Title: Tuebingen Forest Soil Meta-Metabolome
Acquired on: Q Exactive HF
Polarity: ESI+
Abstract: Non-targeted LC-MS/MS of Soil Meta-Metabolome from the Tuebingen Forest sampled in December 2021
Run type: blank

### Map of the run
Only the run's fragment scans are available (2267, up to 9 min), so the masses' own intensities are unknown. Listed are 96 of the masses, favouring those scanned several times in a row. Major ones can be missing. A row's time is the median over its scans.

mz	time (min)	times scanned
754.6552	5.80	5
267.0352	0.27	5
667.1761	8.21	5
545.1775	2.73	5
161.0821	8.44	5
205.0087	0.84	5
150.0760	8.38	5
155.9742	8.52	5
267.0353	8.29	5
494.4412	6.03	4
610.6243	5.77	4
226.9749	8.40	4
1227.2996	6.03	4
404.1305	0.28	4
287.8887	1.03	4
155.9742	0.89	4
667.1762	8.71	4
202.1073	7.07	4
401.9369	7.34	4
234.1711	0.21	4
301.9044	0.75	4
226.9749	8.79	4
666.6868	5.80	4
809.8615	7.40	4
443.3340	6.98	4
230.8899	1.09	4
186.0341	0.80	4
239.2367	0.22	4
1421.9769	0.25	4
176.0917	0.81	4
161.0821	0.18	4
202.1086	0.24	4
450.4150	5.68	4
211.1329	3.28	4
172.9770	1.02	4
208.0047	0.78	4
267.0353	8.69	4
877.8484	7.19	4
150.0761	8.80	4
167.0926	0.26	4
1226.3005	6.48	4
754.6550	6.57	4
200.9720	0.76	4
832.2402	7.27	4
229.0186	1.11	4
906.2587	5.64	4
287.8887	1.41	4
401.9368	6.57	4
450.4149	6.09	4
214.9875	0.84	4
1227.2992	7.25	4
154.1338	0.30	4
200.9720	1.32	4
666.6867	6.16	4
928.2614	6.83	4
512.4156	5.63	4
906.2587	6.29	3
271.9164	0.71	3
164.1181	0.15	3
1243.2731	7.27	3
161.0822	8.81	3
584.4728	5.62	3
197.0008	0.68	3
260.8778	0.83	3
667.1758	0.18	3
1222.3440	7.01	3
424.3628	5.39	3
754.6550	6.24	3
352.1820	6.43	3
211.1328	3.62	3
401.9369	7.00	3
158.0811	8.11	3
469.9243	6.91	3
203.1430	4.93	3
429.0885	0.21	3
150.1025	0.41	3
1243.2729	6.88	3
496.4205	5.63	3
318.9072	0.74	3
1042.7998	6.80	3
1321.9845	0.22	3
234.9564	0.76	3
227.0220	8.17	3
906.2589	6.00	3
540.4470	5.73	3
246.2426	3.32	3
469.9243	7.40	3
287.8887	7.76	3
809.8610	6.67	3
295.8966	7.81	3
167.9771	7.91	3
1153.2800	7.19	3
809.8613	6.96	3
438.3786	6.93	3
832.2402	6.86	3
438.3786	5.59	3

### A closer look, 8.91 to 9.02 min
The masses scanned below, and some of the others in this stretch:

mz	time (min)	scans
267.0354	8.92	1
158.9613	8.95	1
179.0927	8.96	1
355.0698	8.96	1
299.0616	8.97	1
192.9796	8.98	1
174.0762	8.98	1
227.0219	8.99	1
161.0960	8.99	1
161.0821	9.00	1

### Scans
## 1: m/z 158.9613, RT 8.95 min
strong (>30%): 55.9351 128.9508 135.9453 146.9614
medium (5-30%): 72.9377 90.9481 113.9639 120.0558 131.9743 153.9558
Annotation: Reads as salt cluster ion. Confidence 0.80.

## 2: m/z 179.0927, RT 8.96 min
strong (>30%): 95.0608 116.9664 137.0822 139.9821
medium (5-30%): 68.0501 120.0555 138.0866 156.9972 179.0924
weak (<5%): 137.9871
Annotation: C8H11N4O+; most likely C8H10N4O as [M+H]+. No structure assigned. Confidence 0.83.
Peak formulas, by exact mass:
  68.0501 C4H6N+ (C4H5N3O lost)
  95.0608 C5H7N2+ (C3H4N2O lost)
  120.0555 C6H6N3+ (C2H5NO lost)
  137.0822 C6H9N4+ (C2H2O lost)
  179.0924 C8H11N4O+ (precursor)

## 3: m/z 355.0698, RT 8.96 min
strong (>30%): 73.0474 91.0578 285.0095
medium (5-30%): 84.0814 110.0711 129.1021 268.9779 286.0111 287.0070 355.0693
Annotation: Reads as siloxane background ion. Confidence 0.95.

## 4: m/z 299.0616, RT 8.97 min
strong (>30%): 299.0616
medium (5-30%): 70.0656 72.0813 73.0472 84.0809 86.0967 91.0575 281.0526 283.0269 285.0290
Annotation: Mass differences fit H2O to 281.0526. By mass alone: 86.0967 C5H12N+, 84.0809 C5H10N+, 72.0813 C4H10N+, 70.0656 C4H8N+. Commonly read as 86.0967 (leucine or isoleucine immonium), 84.0809 (lysine or pipecolate immonium), 70.0656 (proline immonium), though other structures fit. No confident formula. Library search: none.

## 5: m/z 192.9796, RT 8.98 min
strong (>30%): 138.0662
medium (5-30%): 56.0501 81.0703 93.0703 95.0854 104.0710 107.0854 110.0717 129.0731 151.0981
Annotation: No confident formula. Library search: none.

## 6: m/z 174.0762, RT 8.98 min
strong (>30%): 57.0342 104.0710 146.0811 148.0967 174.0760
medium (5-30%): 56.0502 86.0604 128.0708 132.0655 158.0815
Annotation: Ion formula C7H12NO4+; adduct and structure open. Confidence 0.98.
Peak formulas, by exact mass:
  56.0502 C3H6N+ (C4H6O4 lost)
  57.0342 C3H5O+ (C4H7NO3 lost)
  86.0604 C4H8NO+ (C3H4O3 lost)
  104.0710 C4H10NO2+ (C3H2O2 lost)
  128.0708 C6H10NO2+ (CH2O2 lost)
  132.0655 C5H10NO3+ (C2H2O lost)
  146.0811 C6H12NO3+ (CO lost)
  174.0760 C7H12NO4+ (precursor)

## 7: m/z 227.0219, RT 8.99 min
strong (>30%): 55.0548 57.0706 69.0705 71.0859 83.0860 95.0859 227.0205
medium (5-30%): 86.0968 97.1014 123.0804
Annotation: By mass alone: 71.0859 C5H11+. No confident formula. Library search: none.

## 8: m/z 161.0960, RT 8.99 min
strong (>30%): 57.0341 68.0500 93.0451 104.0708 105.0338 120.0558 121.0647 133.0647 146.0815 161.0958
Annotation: Best ion formula, uncertain: C11H13O+. The call may need more than this one scan.

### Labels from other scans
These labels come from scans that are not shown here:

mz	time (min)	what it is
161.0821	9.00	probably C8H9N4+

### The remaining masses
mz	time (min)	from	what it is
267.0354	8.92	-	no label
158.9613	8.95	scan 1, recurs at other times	probably a salt cluster ion (perhaps background, or a peak's tail)
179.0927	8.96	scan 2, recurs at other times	probably C8H10N4O [M+H]+ (perhaps background, or a peak's tail)
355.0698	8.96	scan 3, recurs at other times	probably a siloxane background ion (perhaps background, or a peak's tail)
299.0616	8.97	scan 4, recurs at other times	no label (perhaps background, or a peak's tail)
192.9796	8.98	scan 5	no label
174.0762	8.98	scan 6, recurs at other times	C7H12NO4+ (perhaps background, or a peak's tail)
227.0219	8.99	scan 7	no label
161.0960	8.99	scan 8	tentatively C11H13O+